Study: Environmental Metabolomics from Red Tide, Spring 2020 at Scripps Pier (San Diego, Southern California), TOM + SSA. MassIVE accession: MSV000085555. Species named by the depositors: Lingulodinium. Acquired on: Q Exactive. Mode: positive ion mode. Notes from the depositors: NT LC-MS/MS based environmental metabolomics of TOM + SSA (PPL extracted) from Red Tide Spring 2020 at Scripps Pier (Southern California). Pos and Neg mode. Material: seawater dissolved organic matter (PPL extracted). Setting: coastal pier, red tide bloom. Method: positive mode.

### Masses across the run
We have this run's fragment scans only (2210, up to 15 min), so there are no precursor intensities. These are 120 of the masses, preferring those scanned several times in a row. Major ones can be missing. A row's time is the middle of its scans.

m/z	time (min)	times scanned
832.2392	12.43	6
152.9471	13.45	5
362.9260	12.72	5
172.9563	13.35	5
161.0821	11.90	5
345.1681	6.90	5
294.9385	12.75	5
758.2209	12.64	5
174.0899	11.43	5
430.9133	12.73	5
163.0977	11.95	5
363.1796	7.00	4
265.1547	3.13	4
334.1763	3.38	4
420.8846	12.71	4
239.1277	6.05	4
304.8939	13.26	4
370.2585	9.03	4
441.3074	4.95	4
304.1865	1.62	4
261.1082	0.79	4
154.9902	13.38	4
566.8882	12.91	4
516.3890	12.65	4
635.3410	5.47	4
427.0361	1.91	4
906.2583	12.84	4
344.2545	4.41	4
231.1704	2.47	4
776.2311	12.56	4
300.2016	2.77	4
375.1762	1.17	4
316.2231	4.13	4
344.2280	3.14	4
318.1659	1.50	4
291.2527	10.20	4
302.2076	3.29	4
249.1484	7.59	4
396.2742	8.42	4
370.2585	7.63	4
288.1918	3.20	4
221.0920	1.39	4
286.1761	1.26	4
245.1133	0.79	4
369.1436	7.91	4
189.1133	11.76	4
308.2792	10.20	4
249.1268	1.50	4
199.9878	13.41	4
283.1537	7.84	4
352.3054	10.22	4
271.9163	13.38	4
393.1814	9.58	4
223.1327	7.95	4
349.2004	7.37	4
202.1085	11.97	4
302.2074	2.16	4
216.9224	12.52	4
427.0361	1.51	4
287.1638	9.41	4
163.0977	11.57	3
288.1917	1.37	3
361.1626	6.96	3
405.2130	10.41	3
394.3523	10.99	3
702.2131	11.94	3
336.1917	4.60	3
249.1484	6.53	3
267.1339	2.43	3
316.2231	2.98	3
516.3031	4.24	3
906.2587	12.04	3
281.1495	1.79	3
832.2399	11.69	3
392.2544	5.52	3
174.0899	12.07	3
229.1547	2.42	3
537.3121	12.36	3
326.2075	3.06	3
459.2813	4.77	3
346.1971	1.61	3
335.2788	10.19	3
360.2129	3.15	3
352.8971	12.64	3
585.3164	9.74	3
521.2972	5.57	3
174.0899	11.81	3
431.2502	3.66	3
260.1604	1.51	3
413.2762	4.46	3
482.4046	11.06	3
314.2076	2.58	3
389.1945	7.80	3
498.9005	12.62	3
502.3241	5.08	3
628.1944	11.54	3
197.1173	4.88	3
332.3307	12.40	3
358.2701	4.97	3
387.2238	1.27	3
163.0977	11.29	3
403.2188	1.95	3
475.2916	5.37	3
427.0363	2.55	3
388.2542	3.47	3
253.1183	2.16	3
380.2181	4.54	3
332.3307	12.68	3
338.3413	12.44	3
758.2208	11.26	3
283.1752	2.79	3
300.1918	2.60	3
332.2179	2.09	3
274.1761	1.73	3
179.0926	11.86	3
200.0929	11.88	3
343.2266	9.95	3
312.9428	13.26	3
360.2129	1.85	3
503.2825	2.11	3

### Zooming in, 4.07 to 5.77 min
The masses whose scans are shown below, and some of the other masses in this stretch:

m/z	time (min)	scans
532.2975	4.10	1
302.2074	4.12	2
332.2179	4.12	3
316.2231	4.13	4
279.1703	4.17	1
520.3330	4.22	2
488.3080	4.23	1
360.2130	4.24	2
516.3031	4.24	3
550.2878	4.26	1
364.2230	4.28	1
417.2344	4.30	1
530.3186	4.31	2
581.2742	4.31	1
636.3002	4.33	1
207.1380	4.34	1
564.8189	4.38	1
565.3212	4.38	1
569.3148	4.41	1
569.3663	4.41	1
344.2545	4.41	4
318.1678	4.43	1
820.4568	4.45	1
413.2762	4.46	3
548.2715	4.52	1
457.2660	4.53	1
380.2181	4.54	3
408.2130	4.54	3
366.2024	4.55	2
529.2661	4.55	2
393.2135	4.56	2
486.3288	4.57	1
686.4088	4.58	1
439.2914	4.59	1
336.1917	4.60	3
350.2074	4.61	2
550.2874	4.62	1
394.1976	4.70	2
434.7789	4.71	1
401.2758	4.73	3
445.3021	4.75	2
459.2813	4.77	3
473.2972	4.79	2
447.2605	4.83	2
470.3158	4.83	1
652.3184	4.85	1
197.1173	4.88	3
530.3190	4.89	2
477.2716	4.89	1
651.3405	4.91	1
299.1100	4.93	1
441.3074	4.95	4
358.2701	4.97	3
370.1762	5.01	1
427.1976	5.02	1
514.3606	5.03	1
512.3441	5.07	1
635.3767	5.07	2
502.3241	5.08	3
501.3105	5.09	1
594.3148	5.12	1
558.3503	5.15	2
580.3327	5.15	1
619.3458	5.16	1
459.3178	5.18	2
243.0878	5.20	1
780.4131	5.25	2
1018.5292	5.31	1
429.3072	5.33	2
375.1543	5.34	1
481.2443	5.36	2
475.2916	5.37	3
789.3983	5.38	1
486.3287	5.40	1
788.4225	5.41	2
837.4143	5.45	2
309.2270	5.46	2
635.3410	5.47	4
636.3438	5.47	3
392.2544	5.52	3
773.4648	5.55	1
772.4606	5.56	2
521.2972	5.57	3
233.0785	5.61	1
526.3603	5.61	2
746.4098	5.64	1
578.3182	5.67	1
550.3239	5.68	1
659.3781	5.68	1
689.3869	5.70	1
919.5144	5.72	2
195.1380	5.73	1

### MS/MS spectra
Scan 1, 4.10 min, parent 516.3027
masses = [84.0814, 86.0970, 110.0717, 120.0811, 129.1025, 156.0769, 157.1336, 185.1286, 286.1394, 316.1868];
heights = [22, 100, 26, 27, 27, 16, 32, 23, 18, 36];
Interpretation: Ion C23H42N5O8+, likely [M+H]+ of C23H41N5O8; structure open. Confidence 0.70.
Peak formulas, by exact mass:
- 84.0814 C5H10N+
- 86.0970 C5H12N+
- 110.0717 C5H8N3+
- 120.0811 C8H10N+
- 129.1025 C6H13N2O+
- 156.0769 C6H10N3O2+
- 157.1336 C8H17N2O+
- 185.1286 C9H17N2O2+
- 286.1394 C12H20N3O5+
- 316.1868 C14H26N3O5+

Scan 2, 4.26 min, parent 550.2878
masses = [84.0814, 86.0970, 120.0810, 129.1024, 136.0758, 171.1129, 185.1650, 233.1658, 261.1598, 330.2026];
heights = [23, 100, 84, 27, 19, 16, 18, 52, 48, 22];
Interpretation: By mass alone: 136.0758 C8H10NO+, 129.1024 C6H13N2O+, 120.0810 C8H10N+, 86.0970 C5H12N+, 84.0814 C5H10N+. Commonly read as 136.0758 (tyrosine immonium), 120.0810 (phenylalanine immonium), 86.0970 (leucine or isoleucine immonium), though other structures fit.

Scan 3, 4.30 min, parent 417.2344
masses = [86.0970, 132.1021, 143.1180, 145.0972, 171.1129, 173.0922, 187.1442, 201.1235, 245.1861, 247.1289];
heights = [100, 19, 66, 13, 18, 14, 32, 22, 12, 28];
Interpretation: Ion C18H33N4O7+, likely [M+H]+ of C18H32N4O7; structure open. Confidence 0.87.
Peak formulas, by exact mass:
- 86.0970 C5H12N+
- 132.1021 C6H14NO2+
- 143.1180 C7H15N2O+
- 145.0972 C6H13N2O2+
- 171.1129 C8H15N2O2+
- 173.0922 C7H13N2O3+
- 187.1442 C9H19N2O2+
- 201.1235 C9H17N2O3+
- 245.1861 C12H25N2O3+
- 247.1289 C10H19N2O5+

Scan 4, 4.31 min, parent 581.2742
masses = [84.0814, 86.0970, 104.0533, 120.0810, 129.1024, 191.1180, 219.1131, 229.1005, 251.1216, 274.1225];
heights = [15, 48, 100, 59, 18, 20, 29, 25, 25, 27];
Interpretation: By mass alone: 129.1024 C6H13N2O+, 120.0810 C8H10N+, 86.0970 C5H12N+, 84.0814 C5H10N+. Commonly read as 120.0810 (phenylalanine immonium), 86.0970 (leucine or isoleucine immonium), though other structures fit.

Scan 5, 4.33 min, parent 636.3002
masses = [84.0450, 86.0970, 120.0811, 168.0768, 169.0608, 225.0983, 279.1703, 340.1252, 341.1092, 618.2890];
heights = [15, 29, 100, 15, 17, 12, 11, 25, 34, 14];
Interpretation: Losses from the precursor: H2O to 618.2890. By mass alone: 169.0608 C7H9N2O3+, 168.0768 C7H10N3O2+, 120.0811 C8H10N+, 86.0970 C5H12N+, 84.0450 C4H6NO+. Commonly read as 120.0811 (phenylalanine immonium), 86.0970 (leucine or isoleucine immonium), 84.0450 (glutamate or glutamine fragment), though other structures fit.

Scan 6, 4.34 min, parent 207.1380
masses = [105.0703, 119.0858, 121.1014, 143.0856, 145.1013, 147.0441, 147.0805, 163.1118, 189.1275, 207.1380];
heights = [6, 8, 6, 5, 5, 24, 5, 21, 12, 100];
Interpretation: The ion is C13H19O2+. Confidence 1.00.
Peak formulas, by exact mass:
- 105.0703 C8H9+
- 119.0858 C9H11+
- 121.1014 C9H13+
- 143.0856 C11H11+
- 145.1013 C11H13+
- 147.0805 C10H11O+
- 163.1118 C11H15O+
- 189.1275 C13H17O+
- 207.1380 C13H19O2+ (precursor)

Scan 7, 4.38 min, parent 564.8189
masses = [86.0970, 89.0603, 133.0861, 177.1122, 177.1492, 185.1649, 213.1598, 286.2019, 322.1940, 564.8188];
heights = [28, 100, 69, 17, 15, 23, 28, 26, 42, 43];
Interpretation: By mass alone: 133.0861 C6H13O3+, 89.0603 C4H9O2+, 86.0970 C5H12N+. Commonly read as 133.0861 (polyethylene glycol unit), 89.0603 (polyethylene glycol unit), 86.0970 (leucine or isoleucine immonium), though other structures fit.

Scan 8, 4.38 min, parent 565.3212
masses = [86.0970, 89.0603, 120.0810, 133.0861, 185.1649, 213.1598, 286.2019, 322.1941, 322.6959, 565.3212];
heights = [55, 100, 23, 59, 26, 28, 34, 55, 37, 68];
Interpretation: By mass alone: 133.0861 C6H13O3+, 120.0810 C8H10N+, 89.0603 C4H9O2+, 86.0970 C5H12N+. Commonly read as 133.0861 (polyethylene glycol unit), 120.0810 (phenylalanine immonium), 89.0603 (polyethylene glycol unit), though other structures fit.

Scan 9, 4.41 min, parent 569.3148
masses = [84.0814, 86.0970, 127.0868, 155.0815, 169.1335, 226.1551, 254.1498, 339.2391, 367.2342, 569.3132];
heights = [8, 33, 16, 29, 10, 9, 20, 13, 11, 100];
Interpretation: By mass alone: 127.0868 C6H11N2O+, 86.0970 C5H12N+, 84.0814 C5H10N+. Commonly read as 86.0970 (leucine or isoleucine immonium), 84.0814 (lysine or pipecolate immonium), though other structures fit.

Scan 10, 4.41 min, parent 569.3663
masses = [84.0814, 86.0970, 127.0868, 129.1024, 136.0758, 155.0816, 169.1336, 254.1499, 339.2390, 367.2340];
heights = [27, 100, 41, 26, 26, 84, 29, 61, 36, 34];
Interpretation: Tentative formulas, best first: C27H49N6O7+ 0.08. By mass alone: 136.0758 C8H10NO+, 129.1024 C6H13N2O+, 127.0868 C6H11N2O+, 86.0970 C5H12N+, 84.0814 C5H10N+. Commonly read as 136.0758 (tyrosine immonium), 86.0970 (leucine or isoleucine immonium), 84.0814 (lysine or pipecolate immonium), though other structures fit.

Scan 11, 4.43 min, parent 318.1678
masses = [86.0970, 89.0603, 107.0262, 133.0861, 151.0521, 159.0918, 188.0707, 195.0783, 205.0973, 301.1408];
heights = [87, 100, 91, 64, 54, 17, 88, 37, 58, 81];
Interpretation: Best ion formula, uncertain: C12H29ClNO6+. Confidence 0.84.
Peak formulas, by exact mass:
- 89.0603 C4H9O2+
- 107.0262 C4H8ClO+
- 133.0861 C6H13O3+
- 151.0521 C6H12ClO2+
- 301.1408 C12H26ClO6+

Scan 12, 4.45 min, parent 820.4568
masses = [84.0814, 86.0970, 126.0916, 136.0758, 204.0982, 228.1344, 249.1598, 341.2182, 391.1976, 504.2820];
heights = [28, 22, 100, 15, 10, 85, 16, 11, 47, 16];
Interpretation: By mass alone: 136.0758 C8H10NO+, 126.0916 C7H12NO+, 86.0970 C5H12N+, 84.0814 C5H10N+. Commonly read as 136.0758 (tyrosine immonium), 86.0970 (leucine or isoleucine immonium), 84.0814 (lysine or pipecolate immonium), though other structures fit.

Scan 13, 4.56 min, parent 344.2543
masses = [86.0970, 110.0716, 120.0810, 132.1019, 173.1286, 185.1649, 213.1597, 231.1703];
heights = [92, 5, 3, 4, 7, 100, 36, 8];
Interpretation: [M+H]+ of C17H33N3O4; a weak lead is Val-Leu-Ile, CCC(C)C(NC(=O)C(CC(C)C)NC(=O)C(N)C(C)C)C(=O)O or something close to it. Confidence 0.51. Likely class: Polypeptides.
Peak formulas, by exact mass:
- 86.0970 C5H12N+
- 110.0716 C5H8N3+
- 132.1019 C6H14NO2+
- 173.1286 C8H17N2O2+
- 185.1649 C10H21N2O+
- 213.1597 C11H21N2O2+
- 231.1703 C11H23N2O3+

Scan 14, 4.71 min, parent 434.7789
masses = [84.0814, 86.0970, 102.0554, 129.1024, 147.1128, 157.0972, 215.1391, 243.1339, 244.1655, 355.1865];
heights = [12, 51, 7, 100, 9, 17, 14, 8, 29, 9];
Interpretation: By mass alone: 147.1128 C6H15N2O2+, 129.1024 C6H13N2O+, 102.0554 C4H8NO2+, 86.0970 C5H12N+, 84.0814 C5H10N+. Commonly read as 86.0970 (leucine or isoleucine immonium), though other structures fit.

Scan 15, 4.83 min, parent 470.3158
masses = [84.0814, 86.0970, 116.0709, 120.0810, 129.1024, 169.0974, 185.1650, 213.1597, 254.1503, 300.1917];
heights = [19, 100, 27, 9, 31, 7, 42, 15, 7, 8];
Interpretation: By mass alone: 169.0974 C8H13N2O2+, 129.1024 C6H13N2O+, 120.0810 C8H10N+, 116.0709 C5H10NO2+, 86.0970 C5H12N+, 84.0814 C5H10N+. Commonly read as 86.0970 (leucine or isoleucine immonium), 84.0814 (lysine or pipecolate immonium), though other structures fit.

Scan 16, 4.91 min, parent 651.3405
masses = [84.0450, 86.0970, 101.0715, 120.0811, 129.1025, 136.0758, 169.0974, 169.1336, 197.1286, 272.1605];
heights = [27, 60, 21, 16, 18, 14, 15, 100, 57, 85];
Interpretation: By mass alone: 169.0974 C8H13N2O2+, 136.0758 C8H10NO+, 129.1025 C6H13N2O+, 120.0811 C8H10N+, 101.0715 C4H9N2O+, 86.0970 C5H12N+, 84.0450 C4H6NO+. Commonly read as 120.0811 (phenylalanine immonium), 86.0970 (leucine or isoleucine immonium), 84.0450 (glutamate or glutamine fragment), though other structures fit.

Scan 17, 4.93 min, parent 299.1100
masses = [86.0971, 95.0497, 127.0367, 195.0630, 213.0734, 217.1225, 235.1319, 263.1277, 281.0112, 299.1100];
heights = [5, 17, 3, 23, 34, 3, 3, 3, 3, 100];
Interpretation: By mass alone: 95.0497 C6H7O+, 86.0971 C5H12N+. Commonly read as 86.0971 (leucine or isoleucine immonium), though other structures fit.

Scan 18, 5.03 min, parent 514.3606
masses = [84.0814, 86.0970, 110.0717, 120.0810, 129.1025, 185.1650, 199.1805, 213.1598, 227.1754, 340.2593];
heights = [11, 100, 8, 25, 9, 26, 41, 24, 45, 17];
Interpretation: Ion C25H48N5O6+, likely [M+H]+ of C25H47N5O6; structure open. A better scan would help confirm this. Confidence 0.84.
Peak formulas, by exact mass:
- 84.0814 C5H10N+
- 86.0970 C5H12N+
- 110.0717 C5H8N3+
- 120.0810 C8H10N+
- 129.1025 C6H13N2O+
- 185.1650 C10H21N2O+
- 199.1805 C11H23N2O+
- 213.1598 C11H21N2O2+
- 227.1754 C12H23N2O2+
- 340.2593 C18H34N3O3+

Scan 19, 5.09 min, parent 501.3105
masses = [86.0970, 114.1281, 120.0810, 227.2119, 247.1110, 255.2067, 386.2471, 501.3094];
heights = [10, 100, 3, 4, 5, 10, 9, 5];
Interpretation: Tentative formulas, best first: C32H41N2O3+ 0.59. Top candidate: [M+H]+ of C32H40N2O3. If C32H41N2O3+: peaks explained: 386.2471 C27H32NO+, 255.2067 C14H27N2O2+, 247.1110 C18H15O+, 114.1281 C7H16N+, 86.0970 C5H12N+.

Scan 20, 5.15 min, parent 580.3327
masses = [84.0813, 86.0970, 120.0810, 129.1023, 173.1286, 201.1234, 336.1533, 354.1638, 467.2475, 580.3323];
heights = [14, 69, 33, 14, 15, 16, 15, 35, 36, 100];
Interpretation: By mass alone: 129.1023 C6H13N2O+, 120.0810 C8H10N+, 86.0970 C5H12N+, 84.0813 C5H10N+. Commonly read as 120.0810 (phenylalanine immonium), 86.0970 (leucine or isoleucine immonium), 84.0813 (lysine or pipecolate immonium), though other structures fit.

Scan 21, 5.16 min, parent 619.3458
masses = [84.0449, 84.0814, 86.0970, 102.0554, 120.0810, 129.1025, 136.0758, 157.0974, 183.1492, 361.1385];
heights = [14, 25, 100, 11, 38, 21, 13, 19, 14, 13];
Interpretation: Ion C30H47N6O8+, likely [M+H]+ of C30H46N6O8; structure open. Confidence 0.89. Likely class: Polypeptides.
Peak formulas, by exact mass:
- 84.0449 C4H6NO+
- 84.0814 C5H10N+
- 86.0970 C5H12N+
- 102.0554 C4H8NO2+
- 120.0810 C8H10N+
- 129.1025 C6H13N2O+
- 136.0758 C8H10NO+
- 157.0974 C7H13N2O2+
- 183.1492 C10H19N2O+

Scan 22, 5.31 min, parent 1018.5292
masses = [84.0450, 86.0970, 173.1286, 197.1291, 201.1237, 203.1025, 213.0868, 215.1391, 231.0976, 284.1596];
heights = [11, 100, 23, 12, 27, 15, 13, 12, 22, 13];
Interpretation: By mass alone: 86.0970 C5H12N+, 84.0450 C4H6NO+. Commonly read as 86.0970 (leucine or isoleucine immonium), though other structures fit.

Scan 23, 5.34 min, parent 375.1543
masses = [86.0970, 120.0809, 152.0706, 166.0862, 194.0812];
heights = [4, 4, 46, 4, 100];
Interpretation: Ion C19H23N2O6+, likely [M+H]+ of C19H22N2O6; structure open. Confidence 0.81.
Peak formulas, by exact mass:
- 86.0970 C5H12N+
- 120.0809 C8H10N+
- 152.0706 C8H10NO2+
- 194.0812 C10H12NO3+
Possible structures for C19H22N2O6 [M+H]+ (probability):
- Cc1c(C=O)[nH]c(Cc2[nH]c(C=O)c(C)c2CCC(=O)O)c1CCC(=O)O, p=46%
- Cc1c(Cc2[nH]c(C=O)c(CCC(=O)O)c2C)[nH]c(C=O)c1CCC(=O)O (in silico), p=3%
- something else, p=51%

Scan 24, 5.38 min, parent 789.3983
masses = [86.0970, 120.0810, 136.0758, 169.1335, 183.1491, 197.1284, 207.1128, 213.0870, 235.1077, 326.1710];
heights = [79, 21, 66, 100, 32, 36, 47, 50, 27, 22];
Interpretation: By mass alone: 136.0758 C8H10NO+, 120.0810 C8H10N+, 86.0970 C5H12N+. Commonly read as 136.0758 (tyrosine immonium), 120.0810 (phenylalanine immonium), 86.0970 (leucine or isoleucine immonium), though other structures fit.

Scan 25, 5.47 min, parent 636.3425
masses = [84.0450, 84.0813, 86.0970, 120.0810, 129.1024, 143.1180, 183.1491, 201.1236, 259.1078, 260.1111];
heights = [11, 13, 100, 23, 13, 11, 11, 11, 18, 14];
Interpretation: Best ion formula, uncertain: C30H47N6O9+. What was isolated is the M+1 isotope of that ion. Confidence 0.72.

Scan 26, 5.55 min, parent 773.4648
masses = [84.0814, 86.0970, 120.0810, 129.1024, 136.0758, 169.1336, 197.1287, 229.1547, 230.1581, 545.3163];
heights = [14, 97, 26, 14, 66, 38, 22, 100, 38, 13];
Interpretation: By mass alone: 136.0758 C8H10NO+, 129.1024 C6H13N2O+, 120.0810 C8H10N+, 86.0970 C5H12N+, 84.0814 C5H10N+. Commonly read as 136.0758 (tyrosine immonium), 120.0810 (phenylalanine immonium), 86.0970 (leucine or isoleucine immonium), though other structures fit.

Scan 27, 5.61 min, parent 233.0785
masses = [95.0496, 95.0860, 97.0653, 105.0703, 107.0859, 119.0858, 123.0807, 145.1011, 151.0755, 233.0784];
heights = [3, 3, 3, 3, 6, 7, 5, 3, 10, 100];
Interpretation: Best ion formula, uncertain: C11H14NaO4+. This ion alone may not settle the call. Confidence 0.85.
Peak formulas, by exact mass:
- 95.0496 C6H7O+
- 95.0860 C7H11+
- 97.0653 C6H9O+
- 105.0703 C8H9+
- 107.0859 C8H11+
- 119.0858 C9H11+
- 123.0807 C8H11O+
- 151.0755 C9H11O2+
- 233.0784 C11H14NaO4+ (precursor)

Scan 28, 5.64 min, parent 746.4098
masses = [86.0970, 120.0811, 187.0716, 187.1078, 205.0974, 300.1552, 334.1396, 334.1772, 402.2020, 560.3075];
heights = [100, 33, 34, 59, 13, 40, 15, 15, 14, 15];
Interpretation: By mass alone: 120.0811 C8H10N+, 86.0970 C5H12N+. Commonly read as 120.0811 (phenylalanine immonium), 86.0970 (leucine or isoleucine immonium), though other structures fit.

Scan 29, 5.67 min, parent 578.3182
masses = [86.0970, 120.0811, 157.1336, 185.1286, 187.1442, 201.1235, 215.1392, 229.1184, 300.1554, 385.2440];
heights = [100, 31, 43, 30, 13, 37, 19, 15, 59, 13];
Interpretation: Tentative formulas, best first: C28H44N5O8+ 0.13. By mass alone: 157.1336 C8H17N2O+, 120.0811 C8H10N+, 86.0970 C5H12N+. Commonly read as 120.0811 (phenylalanine immonium), 86.0970 (leucine or isoleucine immonium), though other structures fit.

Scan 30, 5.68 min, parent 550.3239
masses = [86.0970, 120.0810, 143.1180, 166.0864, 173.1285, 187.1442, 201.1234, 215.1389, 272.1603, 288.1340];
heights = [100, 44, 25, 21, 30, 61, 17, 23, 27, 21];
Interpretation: [M+H]+ of C27H43N5O7; a weak lead is CC(C)CC(N)C(=O)NC(CC(C)C)C(=O)NC(C)C(=O)NC(Cc1ccccc1)C(=O)NC(CO)C(=O)O or something close to it. Confidence 0.50.
Peak formulas, by exact mass:
- 86.0970 C5H12N+
- 120.0810 C8H10N+
- 143.1180 C7H15N2O+
- 166.0864 C9H12NO2+
- 173.1285 C8H17N2O2+
- 187.1442 C9H19N2O2+
- 201.1234 C9H17N2O3+
- 215.1389 C10H19N2O3+
- 272.1603 C12H22N3O4+
- 288.1340 C15H18N3O3+

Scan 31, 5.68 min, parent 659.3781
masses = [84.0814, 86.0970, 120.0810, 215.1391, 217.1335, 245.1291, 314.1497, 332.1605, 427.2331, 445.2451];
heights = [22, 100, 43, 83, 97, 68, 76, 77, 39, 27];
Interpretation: By mass alone: 120.0810 C8H10N+, 86.0970 C5H12N+, 84.0814 C5H10N+. Commonly read as 120.0810 (phenylalanine immonium), 86.0970 (leucine or isoleucine immonium), 84.0814 (lysine or pipecolate immonium), though other structures fit.

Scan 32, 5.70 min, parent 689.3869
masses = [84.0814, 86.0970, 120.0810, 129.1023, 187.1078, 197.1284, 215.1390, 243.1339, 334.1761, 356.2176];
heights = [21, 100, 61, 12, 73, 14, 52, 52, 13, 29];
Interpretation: By mass alone: 120.0810 C8H10N+, 86.0970 C5H12N+, 84.0814 C5H10N+. Commonly read as 120.0810 (phenylalanine immonium), 86.0970 (leucine or isoleucine immonium), 84.0814 (lysine or pipecolate immonium), though other structures fit.

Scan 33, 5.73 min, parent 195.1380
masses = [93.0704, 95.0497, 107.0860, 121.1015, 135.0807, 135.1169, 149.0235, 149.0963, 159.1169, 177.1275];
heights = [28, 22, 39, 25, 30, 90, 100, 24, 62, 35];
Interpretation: The ion is C12H19O2+. Confidence 1.00.
Peak formulas, by exact mass:
- 93.0704 C7H9+
- 95.0497 C6H7O+
- 107.0860 C8H11+
- 121.1015 C9H13+
- 135.0807 C9H11O+
- 135.1169 C10H15+
- 149.0963 C10H13O+
- 159.1169 C12H15+
- 177.1275 C12H17O+

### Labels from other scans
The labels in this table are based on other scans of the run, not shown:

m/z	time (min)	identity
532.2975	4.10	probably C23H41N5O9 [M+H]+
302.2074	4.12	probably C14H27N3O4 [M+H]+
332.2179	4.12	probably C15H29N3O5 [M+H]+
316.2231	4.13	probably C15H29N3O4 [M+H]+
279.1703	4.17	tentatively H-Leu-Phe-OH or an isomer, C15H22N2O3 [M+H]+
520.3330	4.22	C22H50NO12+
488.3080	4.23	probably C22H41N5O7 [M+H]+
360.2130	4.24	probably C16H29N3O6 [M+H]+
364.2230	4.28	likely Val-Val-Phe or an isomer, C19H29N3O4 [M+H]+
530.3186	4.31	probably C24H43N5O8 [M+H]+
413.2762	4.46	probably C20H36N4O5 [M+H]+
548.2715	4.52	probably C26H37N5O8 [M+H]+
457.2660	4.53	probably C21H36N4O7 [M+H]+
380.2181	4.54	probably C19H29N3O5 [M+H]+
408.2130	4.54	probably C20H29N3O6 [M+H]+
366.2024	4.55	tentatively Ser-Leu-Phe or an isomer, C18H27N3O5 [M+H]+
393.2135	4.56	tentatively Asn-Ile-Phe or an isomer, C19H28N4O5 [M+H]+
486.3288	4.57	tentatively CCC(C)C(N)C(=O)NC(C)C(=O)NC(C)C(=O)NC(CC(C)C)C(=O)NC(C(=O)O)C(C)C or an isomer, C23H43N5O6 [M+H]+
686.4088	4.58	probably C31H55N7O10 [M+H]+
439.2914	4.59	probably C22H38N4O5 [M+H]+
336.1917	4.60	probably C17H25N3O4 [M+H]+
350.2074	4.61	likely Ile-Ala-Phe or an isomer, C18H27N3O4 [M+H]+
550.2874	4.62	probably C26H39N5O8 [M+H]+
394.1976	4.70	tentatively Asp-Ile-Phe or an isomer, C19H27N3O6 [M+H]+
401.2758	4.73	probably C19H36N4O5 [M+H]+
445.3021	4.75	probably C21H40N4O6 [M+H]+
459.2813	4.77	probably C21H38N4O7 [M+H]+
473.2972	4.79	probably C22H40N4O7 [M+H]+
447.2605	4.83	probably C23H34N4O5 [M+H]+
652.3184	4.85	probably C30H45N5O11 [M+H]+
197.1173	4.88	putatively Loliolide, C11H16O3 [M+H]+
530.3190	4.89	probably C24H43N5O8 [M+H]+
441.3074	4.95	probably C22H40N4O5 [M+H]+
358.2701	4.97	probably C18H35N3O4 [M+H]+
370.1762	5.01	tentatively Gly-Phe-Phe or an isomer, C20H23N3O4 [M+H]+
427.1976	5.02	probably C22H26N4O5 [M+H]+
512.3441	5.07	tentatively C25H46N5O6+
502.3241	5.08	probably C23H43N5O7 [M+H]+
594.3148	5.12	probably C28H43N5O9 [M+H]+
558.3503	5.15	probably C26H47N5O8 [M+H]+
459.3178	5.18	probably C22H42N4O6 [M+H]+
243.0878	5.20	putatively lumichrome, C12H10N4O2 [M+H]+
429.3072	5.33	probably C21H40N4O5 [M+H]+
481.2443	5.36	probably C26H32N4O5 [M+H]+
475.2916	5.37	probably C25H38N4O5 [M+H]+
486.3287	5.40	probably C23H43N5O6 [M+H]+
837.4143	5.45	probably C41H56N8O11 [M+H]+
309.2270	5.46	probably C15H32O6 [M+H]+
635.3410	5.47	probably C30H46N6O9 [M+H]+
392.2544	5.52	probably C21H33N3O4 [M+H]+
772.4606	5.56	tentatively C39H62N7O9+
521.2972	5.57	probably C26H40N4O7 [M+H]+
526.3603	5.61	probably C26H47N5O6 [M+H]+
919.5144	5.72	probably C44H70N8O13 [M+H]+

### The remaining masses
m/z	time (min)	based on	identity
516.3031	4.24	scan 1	probably C23H41N5O8 [M+H]+
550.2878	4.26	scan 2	unlabelled
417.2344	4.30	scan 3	probably C18H32N4O7 [M+H]+
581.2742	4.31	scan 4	unlabelled
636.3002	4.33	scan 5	unlabelled
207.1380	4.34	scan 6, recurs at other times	C13H19O2+ (perhaps background, or a peak's tail)
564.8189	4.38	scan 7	unlabelled
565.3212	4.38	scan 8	unlabelled
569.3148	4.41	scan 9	unlabelled
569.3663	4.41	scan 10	unlabelled
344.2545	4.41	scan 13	tentatively Val-Leu-Ile or an isomer, C17H33N3O4 [M+H]+
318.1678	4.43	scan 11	tentatively C12H29ClNO6+
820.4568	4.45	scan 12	unlabelled
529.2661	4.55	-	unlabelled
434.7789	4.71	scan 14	unlabelled
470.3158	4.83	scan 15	unlabelled
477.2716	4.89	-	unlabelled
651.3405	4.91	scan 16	unlabelled
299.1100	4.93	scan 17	unlabelled
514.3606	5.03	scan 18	probably C25H47N5O6 [M+H]+
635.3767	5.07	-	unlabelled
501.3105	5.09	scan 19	unlabelled
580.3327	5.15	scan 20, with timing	probably [M+Na]+ of the molecule that gives 558.3503 (C26H47N5O8)
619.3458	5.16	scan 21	probably C30H46N6O8 [M+H]+
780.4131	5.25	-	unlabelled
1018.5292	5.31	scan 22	unlabelled
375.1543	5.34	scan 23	probably C19H22N2O6 [M+H]+
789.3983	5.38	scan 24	unlabelled
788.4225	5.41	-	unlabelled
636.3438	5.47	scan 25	perhaps an isotope peak of C30H47N6O9+
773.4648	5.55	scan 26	unlabelled
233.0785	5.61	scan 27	tentatively C11H14NaO4+
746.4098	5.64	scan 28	unlabelled
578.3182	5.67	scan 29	unlabelled
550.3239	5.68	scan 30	tentatively CC(C)CC(N)C(=O)NC(CC(C)C)C(=O)NC(C)C(=O)NC(Cc1ccccc1)C(=O)NC(CO)C(=O)O or an isomer, C27H43N5O7 [M+H]+
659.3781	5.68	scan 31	unlabelled
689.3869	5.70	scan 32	unlabelled
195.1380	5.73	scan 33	C12H19O2+

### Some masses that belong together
- At 5.15 min, 2 masses probably come from one molecule, C26H47N5O8: 558.3503 [M+H]+ and 580.3327 [M+Na]+.